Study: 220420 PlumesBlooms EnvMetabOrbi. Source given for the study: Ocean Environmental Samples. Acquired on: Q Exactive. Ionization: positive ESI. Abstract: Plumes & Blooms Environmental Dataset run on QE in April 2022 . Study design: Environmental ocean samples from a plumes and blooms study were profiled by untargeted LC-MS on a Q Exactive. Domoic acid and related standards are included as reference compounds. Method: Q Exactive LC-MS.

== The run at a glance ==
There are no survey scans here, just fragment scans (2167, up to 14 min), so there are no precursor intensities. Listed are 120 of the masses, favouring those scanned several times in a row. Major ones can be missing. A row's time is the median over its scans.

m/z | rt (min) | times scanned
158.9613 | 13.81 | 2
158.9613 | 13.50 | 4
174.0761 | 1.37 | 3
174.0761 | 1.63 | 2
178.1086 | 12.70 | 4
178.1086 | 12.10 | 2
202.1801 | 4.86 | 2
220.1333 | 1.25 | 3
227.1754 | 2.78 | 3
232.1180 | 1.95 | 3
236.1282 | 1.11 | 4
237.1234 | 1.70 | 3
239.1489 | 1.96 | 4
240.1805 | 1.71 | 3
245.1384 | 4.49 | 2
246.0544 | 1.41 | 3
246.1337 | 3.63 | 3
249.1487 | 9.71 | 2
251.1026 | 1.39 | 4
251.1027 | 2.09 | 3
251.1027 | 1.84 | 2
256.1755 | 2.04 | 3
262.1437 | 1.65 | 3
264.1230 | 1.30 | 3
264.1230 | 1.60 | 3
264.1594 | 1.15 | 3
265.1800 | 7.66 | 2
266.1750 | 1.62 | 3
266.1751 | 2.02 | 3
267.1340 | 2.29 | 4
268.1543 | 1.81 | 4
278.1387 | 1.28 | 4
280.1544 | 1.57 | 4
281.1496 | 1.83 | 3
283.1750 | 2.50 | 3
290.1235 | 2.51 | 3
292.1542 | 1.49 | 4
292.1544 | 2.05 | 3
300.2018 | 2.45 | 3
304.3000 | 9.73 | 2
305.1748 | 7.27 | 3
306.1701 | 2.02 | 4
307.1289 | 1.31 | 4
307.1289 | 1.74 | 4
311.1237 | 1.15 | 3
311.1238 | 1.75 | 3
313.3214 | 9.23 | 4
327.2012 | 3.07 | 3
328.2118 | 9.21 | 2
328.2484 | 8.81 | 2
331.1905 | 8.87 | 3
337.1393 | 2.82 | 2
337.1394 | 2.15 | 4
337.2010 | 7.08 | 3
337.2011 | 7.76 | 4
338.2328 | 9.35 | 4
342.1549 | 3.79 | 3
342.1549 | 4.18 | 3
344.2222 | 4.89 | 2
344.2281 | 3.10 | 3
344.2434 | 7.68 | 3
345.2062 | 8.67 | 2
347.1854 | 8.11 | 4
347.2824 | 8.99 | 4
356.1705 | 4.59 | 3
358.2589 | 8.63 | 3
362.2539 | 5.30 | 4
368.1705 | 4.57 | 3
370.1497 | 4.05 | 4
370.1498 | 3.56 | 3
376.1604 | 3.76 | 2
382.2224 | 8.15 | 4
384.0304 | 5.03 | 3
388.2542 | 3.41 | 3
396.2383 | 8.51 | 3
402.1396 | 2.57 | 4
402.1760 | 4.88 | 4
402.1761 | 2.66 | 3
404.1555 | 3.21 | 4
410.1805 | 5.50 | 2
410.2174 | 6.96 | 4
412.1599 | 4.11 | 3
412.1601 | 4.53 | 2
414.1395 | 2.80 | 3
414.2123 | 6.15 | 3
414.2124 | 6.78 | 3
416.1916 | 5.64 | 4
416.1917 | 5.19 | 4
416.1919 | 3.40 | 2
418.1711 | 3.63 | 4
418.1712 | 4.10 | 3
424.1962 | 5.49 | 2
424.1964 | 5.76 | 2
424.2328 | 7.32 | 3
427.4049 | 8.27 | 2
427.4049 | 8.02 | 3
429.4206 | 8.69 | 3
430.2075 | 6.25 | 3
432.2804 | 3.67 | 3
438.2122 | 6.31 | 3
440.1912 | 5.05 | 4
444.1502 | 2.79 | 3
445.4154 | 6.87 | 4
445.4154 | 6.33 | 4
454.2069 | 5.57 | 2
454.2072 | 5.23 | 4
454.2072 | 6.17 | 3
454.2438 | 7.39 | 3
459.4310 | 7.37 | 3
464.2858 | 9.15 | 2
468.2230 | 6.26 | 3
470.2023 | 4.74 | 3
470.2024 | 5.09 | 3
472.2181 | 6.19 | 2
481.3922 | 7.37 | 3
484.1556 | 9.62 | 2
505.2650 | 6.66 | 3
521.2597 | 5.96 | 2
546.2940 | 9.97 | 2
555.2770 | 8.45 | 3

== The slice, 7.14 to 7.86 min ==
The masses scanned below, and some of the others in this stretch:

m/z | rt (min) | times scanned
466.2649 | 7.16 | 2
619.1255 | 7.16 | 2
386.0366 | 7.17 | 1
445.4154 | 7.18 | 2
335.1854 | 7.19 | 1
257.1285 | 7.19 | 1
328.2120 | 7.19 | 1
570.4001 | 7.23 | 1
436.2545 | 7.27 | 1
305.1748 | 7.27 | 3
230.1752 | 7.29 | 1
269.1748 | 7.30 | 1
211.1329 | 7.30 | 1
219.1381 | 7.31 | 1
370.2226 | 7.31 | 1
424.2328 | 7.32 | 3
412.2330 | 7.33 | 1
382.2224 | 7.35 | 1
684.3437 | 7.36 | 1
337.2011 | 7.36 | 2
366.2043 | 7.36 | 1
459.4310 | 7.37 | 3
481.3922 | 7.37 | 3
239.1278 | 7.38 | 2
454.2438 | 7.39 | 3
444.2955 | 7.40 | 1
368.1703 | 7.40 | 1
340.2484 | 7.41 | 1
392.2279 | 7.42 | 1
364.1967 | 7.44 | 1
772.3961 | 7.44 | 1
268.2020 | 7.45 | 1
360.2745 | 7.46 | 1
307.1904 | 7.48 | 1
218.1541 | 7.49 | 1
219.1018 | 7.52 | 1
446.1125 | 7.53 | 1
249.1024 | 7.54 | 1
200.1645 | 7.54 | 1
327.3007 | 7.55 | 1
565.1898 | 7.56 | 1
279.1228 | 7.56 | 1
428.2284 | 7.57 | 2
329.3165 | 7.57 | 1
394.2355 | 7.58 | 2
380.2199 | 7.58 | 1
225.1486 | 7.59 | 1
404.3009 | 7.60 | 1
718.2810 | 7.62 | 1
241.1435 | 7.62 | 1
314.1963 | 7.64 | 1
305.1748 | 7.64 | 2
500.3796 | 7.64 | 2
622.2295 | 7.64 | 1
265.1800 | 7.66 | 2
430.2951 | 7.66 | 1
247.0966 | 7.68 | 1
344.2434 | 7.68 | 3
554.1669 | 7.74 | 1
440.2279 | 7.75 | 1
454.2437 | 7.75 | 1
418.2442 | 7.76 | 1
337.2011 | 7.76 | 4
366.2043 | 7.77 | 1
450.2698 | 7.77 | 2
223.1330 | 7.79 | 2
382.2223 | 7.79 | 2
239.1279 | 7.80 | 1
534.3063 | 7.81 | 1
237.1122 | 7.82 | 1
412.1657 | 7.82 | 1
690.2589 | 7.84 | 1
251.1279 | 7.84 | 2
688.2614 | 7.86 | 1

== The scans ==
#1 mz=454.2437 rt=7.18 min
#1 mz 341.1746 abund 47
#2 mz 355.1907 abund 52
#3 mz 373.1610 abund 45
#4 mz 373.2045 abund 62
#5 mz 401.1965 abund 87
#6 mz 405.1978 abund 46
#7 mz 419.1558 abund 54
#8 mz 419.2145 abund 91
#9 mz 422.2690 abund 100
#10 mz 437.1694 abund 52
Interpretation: Composition C23H36NO8+; not identified further. (p = 1.00).
Peak formulas, by exact mass: 341.1746 C21H25O4+; 355.1907 C22H27O4+; 401.1965 C23H29O6+ (2 H2O + NH3 lost)

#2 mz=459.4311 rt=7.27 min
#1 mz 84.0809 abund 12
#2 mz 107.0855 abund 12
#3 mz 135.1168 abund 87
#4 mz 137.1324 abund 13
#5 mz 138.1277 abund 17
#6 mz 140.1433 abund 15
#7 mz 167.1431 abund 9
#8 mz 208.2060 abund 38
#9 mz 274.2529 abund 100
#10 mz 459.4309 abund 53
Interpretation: C30H55N2O+; most likely C30H54N2O as [M+H]+. No structure assigned. (p = 0.86). Class: Prenol lipids.
Peak formulas, by exact mass: 84.0809 C5H10N+; 107.0855 C8H11+; 135.1168 C10H15+; 137.1324 C10H17+; 138.1277 C9H16N+; 140.1433 C9H18N+; 167.1431 C11H19O+; 208.2060 C14H26N+; 274.2529 C19H32N+; 459.4309 C30H55N2O+ (precursor)

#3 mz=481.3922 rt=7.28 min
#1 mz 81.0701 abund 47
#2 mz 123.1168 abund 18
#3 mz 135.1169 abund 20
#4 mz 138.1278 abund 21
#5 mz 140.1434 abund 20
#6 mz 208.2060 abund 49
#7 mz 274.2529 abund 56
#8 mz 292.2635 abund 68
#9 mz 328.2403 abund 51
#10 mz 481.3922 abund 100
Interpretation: Small ions: 140.1434 C9H18N+, 138.1278 C9H16N+, 135.1169 C10H15+, 123.1168 C9H15+, 81.0701 C6H9+. Tentative formulas, best first: C29H54ClN2O+ 0.08. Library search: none.

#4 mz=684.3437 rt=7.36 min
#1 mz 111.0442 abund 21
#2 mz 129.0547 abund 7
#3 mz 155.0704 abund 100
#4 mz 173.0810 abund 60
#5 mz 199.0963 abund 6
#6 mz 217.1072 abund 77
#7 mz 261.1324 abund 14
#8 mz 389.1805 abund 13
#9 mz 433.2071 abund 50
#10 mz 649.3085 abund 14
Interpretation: C30H54NO16+; most likely C30H50O16 as [M+NH4]+. No structure assigned. (p = 0.93). Class: Carboxylic acids and derivatives.
Peak formulas, by exact mass: 111.0442 C6H7O2+; 129.0547 C6H9O3+; 155.0704 C8H11O3+; 173.0810 C8H13O4+; 199.0963 C10H15O4+; 217.1072 C10H17O5+; 389.1805 C18H29O9+; 433.2071 C20H33O10+; 649.3085 C30H49O15+ (H2O + NH3 lost)

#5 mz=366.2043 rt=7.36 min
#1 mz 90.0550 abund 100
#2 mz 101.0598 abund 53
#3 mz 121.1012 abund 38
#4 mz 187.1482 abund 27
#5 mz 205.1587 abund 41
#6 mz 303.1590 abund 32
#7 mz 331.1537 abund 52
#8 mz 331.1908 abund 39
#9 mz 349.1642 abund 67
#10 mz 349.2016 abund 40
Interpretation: Small ions: 121.1012 C9H13+, 101.0598 C5H9O2+, 90.0550 C3H8NO2+. Formula: undetermined. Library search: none.

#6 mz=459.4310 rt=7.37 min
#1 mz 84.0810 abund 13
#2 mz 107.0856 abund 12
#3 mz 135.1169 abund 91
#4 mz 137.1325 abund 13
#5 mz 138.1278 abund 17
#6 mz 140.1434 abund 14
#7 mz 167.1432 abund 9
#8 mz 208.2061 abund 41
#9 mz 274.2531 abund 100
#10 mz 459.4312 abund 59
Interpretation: C30H55N2O+; most likely C30H54N2O as [M+H]+. No structure assigned. (p = 0.86). Class: Prenol lipids.
Peak formulas, by exact mass: 84.0810 C5H10N+; 107.0856 C8H11+; 135.1169 C10H15+; 137.1325 C10H17+; 138.1278 C9H16N+; 140.1434 C9H18N+; 167.1432 C11H19O+; 208.2061 C14H26N+; 274.2531 C19H32N+; 459.4312 C30H55N2O+ (precursor)

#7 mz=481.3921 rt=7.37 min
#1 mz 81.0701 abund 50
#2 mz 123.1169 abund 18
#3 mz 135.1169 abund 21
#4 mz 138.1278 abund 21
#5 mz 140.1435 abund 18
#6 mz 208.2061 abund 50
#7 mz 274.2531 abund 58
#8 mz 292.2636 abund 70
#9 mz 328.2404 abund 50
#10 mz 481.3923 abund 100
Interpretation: Small ions: 140.1435 C9H18N+, 138.1278 C9H16N+, 135.1169 C10H15+, 123.1169 C9H15+, 81.0701 C6H9+. Tentative formulas, best first: C29H54ClN2O+ 0.08. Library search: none.

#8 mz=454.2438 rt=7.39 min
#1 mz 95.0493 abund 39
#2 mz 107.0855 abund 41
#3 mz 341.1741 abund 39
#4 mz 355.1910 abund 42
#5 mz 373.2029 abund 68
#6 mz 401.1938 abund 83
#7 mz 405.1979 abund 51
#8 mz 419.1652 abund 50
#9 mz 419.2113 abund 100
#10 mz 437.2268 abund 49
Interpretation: C23H36NO8+; most likely C23H32O8 as [M+NH4]+. No structure assigned. (p = 0.94).
Peak formulas, by exact mass: 95.0493 C6H7O+; 107.0855 C8H11+; 341.1741 C21H25O4+; 355.1910 C22H27O4+

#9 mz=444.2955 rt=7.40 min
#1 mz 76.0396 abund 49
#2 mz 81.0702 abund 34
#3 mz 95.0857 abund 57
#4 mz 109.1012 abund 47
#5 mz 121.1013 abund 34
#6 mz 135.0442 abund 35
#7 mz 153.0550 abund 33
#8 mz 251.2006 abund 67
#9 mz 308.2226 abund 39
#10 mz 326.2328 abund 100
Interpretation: Ion formula probably C23H42NO7+. (p = 0.80).
Peak formulas, by exact mass: 76.0396 C2H6NO2+; 81.0702 C6H9+; 95.0857 C7H11+; 109.1012 C8H13+; 121.1013 C9H13+; 135.0442 C8H7O2+; 153.0550 C8H9O3+; 251.2006 C16H27O2+; 308.2226 C18H30NO3+; 326.2328 C18H32NO4+

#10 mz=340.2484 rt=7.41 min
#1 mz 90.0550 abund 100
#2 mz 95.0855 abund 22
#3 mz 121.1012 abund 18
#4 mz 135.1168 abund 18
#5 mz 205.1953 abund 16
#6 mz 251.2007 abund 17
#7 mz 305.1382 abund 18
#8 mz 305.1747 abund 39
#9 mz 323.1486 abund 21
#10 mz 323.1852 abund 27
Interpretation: C19H34NO4+; most likely C19H33NO4 as [M+H]+. No structure assigned. (p = 0.83).
Peak formulas, by exact mass: 90.0550 C3H8NO2+; 95.0855 C7H11+; 121.1012 C9H13+; 135.1168 C10H15+; 205.1953 C15H25+; 251.2007 C16H27O2+ (C3H7NO2 lost)

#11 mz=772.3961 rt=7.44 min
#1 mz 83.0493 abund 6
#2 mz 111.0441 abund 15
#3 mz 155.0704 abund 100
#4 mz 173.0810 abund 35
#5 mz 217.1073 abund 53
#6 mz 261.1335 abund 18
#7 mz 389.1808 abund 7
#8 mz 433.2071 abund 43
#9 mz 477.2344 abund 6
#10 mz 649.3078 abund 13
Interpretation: C34H62NO18+; most likely C34H58O18 as [M+NH4]+. No structure assigned. (p = 0.92).
Peak formulas, by exact mass: 83.0493 C5H7O+; 111.0441 C6H7O2+; 155.0704 C8H11O3+; 173.0810 C8H13O4+; 217.1073 C10H17O5+; 261.1335 C12H21O6+; 389.1808 C18H29O9+; 433.2071 C20H33O10+; 477.2344 C22H37O11+

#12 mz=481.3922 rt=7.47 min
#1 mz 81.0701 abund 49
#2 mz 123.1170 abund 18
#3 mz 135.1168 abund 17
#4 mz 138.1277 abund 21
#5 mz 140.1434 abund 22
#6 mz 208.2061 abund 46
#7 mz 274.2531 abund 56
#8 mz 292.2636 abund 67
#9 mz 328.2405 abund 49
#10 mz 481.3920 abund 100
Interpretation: Small ions: 140.1434 C9H18N+, 138.1277 C9H16N+, 135.1168 C10H15+, 123.1170 C9H15+, 81.0701 C6H9+. Tentative formulas, best first: C29H54ClN2O+ 0.08. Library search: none.

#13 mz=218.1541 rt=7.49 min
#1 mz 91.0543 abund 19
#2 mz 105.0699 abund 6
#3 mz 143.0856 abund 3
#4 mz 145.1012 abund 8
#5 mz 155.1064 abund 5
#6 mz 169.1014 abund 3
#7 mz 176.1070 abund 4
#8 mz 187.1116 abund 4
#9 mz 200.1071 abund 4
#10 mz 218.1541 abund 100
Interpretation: Composition C14H20NO+; not identified further. (p = 1.00).
Peak formulas, by exact mass: 91.0543 C7H7+; 105.0699 C8H9+; 143.0856 C11H11+ (C3H9NO lost); 145.1012 C11H13+ (C3H7NO lost); 169.1014 C13H13+; 176.1070 C11H14NO+ (C3H6 lost); 187.1116 C13H15O+ (CH5N lost); 218.1541 C14H20NO+ (precursor)

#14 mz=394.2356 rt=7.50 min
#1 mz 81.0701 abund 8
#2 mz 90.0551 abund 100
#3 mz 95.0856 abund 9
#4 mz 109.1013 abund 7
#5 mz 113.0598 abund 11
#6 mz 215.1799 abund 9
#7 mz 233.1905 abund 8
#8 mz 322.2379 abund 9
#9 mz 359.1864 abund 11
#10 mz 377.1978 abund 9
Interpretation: Tentative formulas, best first: C18H37NO6P+ 0.71. Top candidate: [M+H]+ of C18H36NO6P. If C18H37NO6P+: assigned product ions: 233.1905 C16H25O+, 215.1799 C16H23+, 113.0598 C6H9O2+, 109.1013 C8H13+, 95.0856 C7H11+, 90.0551 C3H8NO2+, 81.0701 C6H9+. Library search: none.

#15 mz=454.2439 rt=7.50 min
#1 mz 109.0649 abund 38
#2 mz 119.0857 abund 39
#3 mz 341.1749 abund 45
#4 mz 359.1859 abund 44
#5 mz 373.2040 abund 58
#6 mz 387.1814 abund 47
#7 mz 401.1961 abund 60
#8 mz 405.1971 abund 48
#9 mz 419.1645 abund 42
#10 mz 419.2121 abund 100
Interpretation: Composition C23H36NO8+; not identified further. (p = 0.99).
Peak formulas, by exact mass: 109.0649 C7H9O+; 119.0857 C9H11+; 341.1749 C21H25O4+; 359.1859 C21H27O5+; 387.1814 C22H27O6+; 401.1961 C23H29O6+ (2 H2O + NH3 lost)

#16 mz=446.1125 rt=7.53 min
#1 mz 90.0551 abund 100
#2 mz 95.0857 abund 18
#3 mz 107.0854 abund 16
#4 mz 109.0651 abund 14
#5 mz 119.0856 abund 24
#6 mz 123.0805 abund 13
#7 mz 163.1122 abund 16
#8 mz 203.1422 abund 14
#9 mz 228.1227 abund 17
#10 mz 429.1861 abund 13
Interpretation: Small ions: 163.1122 C11H15O+, 123.0805 C8H11O+, 119.0856 C9H11+, 109.0651 C7H9O+, 107.0854 C8H11+, 95.0857 C7H11+, 90.0551 C3H8NO2+. Formula: undetermined. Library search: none.

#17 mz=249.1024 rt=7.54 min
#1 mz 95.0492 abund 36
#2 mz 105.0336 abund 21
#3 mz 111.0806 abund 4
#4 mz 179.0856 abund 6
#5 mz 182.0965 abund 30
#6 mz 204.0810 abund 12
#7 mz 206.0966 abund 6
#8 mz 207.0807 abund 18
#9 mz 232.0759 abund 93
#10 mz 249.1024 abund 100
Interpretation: C16H13N2O+; most likely C16H12N2O as [M+H]+. No structure assigned. (p = 0.95).
Chance of each structure for C16H12N2O [M+H]+: 2-cyano-3,3-diphenylprop-2-enamide, N#CC(C(N)=O)=C(c1ccccc1)c1ccccc1: 0.51; 5-imino-3,4-diphenylpyrrol-2-one, N=C1NC(=O)C(c2ccccc2)=C1c1ccccc1: 0.03; other: 0.46
Peak formulas, by exact mass: 95.0492 C6H7O+; 105.0336 C7H5O+; 179.0856 C14H11+ (C2H2N2O lost); 182.0965 C13H12N+ (C3HNO lost); 204.0810 C15H10N+ (CH3NO lost); 206.0966 C15H12N+ (HNCO lost); 207.0807 C15H11O+ (CH2N2 lost); 232.0759 C16H10NO+ (NH3 lost); 249.1024 C16H13N2O+ (precursor)

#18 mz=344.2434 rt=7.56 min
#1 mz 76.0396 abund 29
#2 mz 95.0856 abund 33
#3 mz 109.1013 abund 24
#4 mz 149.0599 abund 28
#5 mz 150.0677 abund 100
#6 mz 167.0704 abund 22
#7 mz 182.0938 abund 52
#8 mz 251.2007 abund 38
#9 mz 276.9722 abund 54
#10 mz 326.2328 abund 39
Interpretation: C18H34NO5+; most likely C18H33NO5 as [M+H]+. No structure assigned. (p = 0.83).
Peak formulas, by exact mass: 76.0396 C2H6NO2+; 95.0856 C7H11+; 109.1013 C8H13+; 149.0599 C9H9O2+; 150.0677 C9H10O2+•; 167.0704 C9H11O3+; 182.0938 C10H14O3+•; 251.2007 C16H27O2+ (C2H7NO3 lost); 326.2328 C18H32NO4+ (H2O lost)

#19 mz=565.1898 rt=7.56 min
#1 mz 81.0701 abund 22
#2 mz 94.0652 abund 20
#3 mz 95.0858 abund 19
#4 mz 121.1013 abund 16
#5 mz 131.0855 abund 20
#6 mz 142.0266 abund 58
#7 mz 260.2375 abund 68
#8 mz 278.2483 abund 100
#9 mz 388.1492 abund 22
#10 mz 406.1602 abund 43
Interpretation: Small ions: 131.0855 C10H11+, 121.1013 C9H13+, 95.0858 C7H11+, 94.0652 C6H8N+, 81.0701 C6H9+. Formula: undetermined. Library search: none.

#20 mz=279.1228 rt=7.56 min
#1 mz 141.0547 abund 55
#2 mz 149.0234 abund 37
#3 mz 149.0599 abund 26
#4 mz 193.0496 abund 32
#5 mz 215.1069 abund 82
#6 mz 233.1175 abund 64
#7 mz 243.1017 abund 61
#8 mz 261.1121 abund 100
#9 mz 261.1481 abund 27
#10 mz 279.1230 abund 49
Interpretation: Composition C15H19O5+; not identified further. (p = 1.00).
Peak formulas, by exact mass: 141.0547 C7H9O3+; 149.0234 C8H5O3+; 149.0599 C9H9O2+; 193.0496 C10H9O4+ (C5H10O lost); 215.1069 C14H15O2+ (CH2O2 + H2O lost); 233.1175 C14H17O3+ (CH2O2 lost); 243.1017 C15H15O3+ (2 H2O lost); 261.1121 C15H17O4+ (H2O lost); 279.1230 C15H19O5+ (precursor)

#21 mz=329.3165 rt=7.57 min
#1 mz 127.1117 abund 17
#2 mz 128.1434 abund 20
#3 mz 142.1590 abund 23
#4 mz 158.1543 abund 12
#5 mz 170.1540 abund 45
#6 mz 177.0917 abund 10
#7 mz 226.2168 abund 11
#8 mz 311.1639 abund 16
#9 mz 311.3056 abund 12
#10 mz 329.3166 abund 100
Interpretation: Composition C19H41N2O2+; not identified further. This scan alone may not settle the call. (p = 0.94).
Peak formulas, by exact mass: 127.1117 C8H15O+; 128.1434 C8H18N+; 142.1590 C9H20N+; 158.1543 C9H20NO+; 170.1540 C10H20NO+; 226.2168 C14H28NO+; 311.3056 C19H39N2O+ (H2O lost); 329.3166 C19H41N2O2+ (precursor)

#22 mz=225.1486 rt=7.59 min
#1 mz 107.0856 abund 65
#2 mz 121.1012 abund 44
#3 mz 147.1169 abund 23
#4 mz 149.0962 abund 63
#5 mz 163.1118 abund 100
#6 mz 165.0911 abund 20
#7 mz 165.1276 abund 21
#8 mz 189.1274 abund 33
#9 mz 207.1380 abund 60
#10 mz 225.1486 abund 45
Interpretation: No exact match. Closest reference: 3-[4-methyl-1-(2-methylpropanoyl)-3-oxocyclohexyl]butanoic acid, CC(C)C(=O)C1(C(C)CC(=O)O)CCC(C)C(=O)C1 ([M+H-H2O]+ 251.1642), shifted by -26.0157 (-C2H2). That gives C13H21O3+. The formula is firmer than the structure.
Peak formulas, by exact mass: 107.0856 C8H11+; 121.1012 C9H13+; 147.1169 C11H15+ (C2H6O3 lost); 149.0962 C10H13O+ (C3H8O2 lost); 163.1118 C11H15O+ (C2H6O2 lost); 165.0911 C10H13O2+ (C3H8O lost); 165.1276 C11H17O+ (C2H4O2 lost); 189.1274 C13H17O+ (2 H2O lost); 207.1380 C13H19O2+ (H2O lost); 225.1486 C13H21O3+ (precursor)

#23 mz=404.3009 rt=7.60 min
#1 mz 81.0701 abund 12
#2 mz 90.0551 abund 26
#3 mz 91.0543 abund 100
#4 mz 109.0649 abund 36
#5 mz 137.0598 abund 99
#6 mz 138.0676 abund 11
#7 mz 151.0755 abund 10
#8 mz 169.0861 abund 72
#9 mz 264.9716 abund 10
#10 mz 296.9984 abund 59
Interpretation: Ion formula probably C21H42NO6+. This spectrum alone may not be enough to confirm it. (p = 0.64).
Peak formulas, by exact mass: 81.0701 C6H9+; 91.0543 C7H7+; 109.0649 C7H9O+; 137.0598 C8H9O2+; 138.0676 C8H10O2+•; 151.0755 C9H11O2+; 169.0861 C9H13O3+

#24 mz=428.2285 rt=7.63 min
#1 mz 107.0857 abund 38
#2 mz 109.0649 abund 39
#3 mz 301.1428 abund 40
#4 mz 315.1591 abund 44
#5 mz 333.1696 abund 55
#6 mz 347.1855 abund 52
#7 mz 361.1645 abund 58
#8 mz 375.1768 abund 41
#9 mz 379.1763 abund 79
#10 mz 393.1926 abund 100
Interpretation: Composition C21H34NO8+; not identified further. (p = 1.00).
Peak formulas, by exact mass: 107.0857 C8H11+; 109.0649 C7H9O+; 301.1428 C18H21O4+; 315.1591 C19H23O4+; 333.1696 C19H25O5+; 347.1855 C20H27O5+; 361.1645 C20H25O6+; 379.1763 C20H27O7+

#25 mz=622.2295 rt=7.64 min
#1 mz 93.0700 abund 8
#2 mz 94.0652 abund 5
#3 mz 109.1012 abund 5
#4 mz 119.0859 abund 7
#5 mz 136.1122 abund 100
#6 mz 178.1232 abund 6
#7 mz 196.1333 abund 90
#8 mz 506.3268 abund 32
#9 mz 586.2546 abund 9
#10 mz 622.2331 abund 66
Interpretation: Small ions: 136.1122 C9H14N+, 119.0859 C9H11+, 109.1012 C8H13+, 93.0700 C7H9+. Formula: undetermined. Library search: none.

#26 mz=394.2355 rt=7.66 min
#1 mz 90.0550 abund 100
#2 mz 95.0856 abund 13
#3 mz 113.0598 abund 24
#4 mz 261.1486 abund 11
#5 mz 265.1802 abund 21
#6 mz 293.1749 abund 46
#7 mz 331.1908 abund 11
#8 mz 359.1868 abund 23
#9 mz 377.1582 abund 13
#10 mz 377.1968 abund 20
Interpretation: Tentative formulas, best first: C18H37NO6P+ 0.76. Top candidate: [M+H]+ of C18H36NO6P. If C18H37NO6P+: fragment formulas: 265.1802 C16H25O3+, 261.1486 C16H21O3+, 113.0598 C6H9O2+, 95.0856 C7H11+, 90.0550 C3H8NO2+. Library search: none.

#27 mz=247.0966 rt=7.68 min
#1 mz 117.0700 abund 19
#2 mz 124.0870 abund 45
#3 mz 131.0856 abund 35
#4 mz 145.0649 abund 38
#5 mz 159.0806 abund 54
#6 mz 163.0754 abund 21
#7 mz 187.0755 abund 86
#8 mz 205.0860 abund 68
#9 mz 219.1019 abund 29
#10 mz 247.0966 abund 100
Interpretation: Composition C14H15O4+; not identified further. (p = 1.00).
Peak formulas, by exact mass: 117.0700 C9H9+; 131.0856 C10H11+; 145.0649 C10H9O+; 159.0806 C11H11O+ (C3H4O3 lost); 163.0754 C10H11O2+ (C4H4O2 lost); 187.0755 C12H11O2+ (C2H4O2 lost); 205.0860 C12H13O3+ (C2H2O lost); 219.1019 C13H15O3+ (CO lost); 247.0966 C14H15O4+ (precursor)

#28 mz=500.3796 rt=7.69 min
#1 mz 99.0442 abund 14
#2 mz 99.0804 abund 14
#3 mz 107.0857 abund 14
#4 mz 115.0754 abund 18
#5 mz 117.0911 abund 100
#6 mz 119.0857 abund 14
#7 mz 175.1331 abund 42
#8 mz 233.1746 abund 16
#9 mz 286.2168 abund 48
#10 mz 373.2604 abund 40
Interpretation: [M+NH4]+ of C24H50O9; best candidate, uncertain: PPG (8), CC(O)COC(C)COC(C)COC(C)COC(C)COC(C)COC(C)COC(C)CO. (p = 0.54).
Chance of each structure for C24H50O9 [M+NH4]+: PPG (8), CC(O)COC(C)COC(C)COC(C)COC(C)COC(C)COC(C)COC(C)CO: 0.54; other: 0.46
Peak formulas, by exact mass: 99.0442 C5H7O2+; 99.0804 C6H11O+; 107.0857 C8H11+; 115.0754 C6H11O2+; 117.0911 C6H13O2+; 119.0857 C9H11+; 175.1331 C9H19O3+; 233.1746 C12H25O4+

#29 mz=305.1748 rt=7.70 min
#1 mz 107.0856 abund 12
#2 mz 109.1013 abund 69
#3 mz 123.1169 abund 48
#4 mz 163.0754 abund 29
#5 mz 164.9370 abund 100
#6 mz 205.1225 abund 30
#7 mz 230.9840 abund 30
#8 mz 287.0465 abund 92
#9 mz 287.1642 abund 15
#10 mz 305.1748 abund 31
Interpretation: Composition C18H25O4+; not identified further. (p = 0.99).
Peak formulas, by exact mass: 107.0856 C8H11+; 109.1013 C8H13+; 123.1169 C9H15+; 163.0754 C10H11O2+; 205.1225 C13H17O2+; 287.1642 C18H23O3+ (H2O lost); 305.1748 C18H25O4+ (precursor)

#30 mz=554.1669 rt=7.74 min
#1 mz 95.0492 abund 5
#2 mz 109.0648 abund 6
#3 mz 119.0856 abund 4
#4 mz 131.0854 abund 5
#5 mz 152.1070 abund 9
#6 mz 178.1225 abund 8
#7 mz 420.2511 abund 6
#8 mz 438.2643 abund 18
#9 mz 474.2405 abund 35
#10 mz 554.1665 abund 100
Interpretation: Small ions: 152.1070 C9H14NO+, 131.0854 C10H11+, 119.0856 C9H11+, 109.0648 C7H9O+, 95.0492 C6H7O+. Formula: undetermined. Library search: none.

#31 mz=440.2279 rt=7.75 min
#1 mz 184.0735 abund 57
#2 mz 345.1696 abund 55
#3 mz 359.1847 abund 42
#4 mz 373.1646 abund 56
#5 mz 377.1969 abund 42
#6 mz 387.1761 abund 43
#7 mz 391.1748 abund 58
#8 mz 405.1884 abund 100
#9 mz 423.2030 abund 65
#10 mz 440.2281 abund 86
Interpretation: Formula: undetermined. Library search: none.

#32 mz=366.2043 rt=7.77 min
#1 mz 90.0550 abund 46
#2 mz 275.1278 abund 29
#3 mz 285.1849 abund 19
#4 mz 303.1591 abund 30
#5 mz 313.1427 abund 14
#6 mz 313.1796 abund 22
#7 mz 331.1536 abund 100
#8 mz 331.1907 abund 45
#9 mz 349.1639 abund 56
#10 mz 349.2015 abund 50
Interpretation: Small ions: 90.0550 C3H8NO2+. Formula: undetermined. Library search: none.

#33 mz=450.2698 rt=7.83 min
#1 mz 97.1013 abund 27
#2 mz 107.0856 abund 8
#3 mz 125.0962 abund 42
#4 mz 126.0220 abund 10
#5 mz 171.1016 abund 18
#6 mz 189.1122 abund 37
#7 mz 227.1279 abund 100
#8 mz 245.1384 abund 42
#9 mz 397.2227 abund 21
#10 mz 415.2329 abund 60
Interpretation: Ion formula probably C21H40NO9+.
Peak formulas, by exact mass: 97.1013 C7H13+; 107.0856 C8H11+; 125.0962 C8H13O+; 171.1016 C9H15O3+; 189.1122 C9H17O4+; 227.1279 C12H19O4+; 245.1384 C12H21O5+; 397.2227 C21H33O7+ (2 H2O + NH3 lost); 415.2329 C21H35O8+ (H2O + NH3 lost)

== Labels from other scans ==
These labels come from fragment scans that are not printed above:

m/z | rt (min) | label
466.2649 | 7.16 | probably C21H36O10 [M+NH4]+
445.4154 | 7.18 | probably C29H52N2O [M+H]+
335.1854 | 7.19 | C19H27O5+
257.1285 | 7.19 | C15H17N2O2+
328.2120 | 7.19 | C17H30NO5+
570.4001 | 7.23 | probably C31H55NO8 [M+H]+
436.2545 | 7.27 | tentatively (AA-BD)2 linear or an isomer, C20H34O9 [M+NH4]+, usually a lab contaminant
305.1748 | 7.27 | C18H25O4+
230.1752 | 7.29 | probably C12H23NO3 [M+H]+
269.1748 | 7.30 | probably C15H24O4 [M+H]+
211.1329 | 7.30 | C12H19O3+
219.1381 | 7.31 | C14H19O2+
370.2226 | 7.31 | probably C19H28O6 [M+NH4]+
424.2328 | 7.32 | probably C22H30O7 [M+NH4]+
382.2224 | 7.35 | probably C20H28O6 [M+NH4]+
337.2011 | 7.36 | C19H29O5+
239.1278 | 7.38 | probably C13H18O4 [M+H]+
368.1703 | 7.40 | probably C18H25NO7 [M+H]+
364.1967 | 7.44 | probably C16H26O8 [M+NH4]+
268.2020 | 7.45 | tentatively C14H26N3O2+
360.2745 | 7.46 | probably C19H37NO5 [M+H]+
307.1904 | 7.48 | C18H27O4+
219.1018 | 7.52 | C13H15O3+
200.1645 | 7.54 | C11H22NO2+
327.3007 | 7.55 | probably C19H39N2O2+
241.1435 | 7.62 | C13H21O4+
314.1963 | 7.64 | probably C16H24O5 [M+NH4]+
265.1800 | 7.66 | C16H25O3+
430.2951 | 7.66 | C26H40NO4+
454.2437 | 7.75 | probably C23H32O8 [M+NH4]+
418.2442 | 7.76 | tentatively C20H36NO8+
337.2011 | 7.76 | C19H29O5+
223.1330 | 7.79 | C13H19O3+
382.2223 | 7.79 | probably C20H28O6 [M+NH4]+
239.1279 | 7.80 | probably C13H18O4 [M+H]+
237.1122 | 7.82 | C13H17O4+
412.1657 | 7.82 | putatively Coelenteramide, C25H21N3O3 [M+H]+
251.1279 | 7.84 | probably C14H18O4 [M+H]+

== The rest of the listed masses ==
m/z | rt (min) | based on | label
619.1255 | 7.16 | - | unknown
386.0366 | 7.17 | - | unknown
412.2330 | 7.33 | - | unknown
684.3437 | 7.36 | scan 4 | probably C30H50O16 [M+NH4]+
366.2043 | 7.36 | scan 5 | unknown
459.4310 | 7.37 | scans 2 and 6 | probably C30H54N2O [M+H]+
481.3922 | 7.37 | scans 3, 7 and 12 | unknown
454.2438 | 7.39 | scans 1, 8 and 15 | probably C23H32O8 [M+NH4]+
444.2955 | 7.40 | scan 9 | tentatively C23H42NO7+
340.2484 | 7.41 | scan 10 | probably C19H33NO4 [M+H]+
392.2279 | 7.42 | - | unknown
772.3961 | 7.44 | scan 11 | probably C34H58O18 [M+NH4]+
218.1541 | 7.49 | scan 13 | C14H20NO+
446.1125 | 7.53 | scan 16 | unknown
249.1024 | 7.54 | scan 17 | probably C16H12N2O [M+H]+
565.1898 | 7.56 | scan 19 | unknown
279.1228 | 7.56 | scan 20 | C15H19O5+
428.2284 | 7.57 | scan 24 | C21H34NO8+
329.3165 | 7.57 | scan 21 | probably C19H41N2O2+
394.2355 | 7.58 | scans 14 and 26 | unknown
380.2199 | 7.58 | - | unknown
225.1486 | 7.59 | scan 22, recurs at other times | C13H21O3+ (perhaps background, or a peak's tail)
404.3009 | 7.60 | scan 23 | tentatively C21H42NO6+
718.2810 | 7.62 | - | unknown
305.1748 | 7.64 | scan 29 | C18H25O4+
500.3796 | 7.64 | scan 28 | tentatively PPG (8), C24H50O9 [M+NH4]+, usually a lab contaminant
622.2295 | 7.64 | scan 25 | unknown
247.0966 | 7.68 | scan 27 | C14H15O4+
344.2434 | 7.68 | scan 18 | probably C18H33NO5 [M+H]+
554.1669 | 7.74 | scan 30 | unknown
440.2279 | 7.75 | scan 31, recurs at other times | unknown (perhaps background, or a peak's tail)
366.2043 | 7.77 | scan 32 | unknown
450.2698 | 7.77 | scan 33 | tentatively C21H40NO9+
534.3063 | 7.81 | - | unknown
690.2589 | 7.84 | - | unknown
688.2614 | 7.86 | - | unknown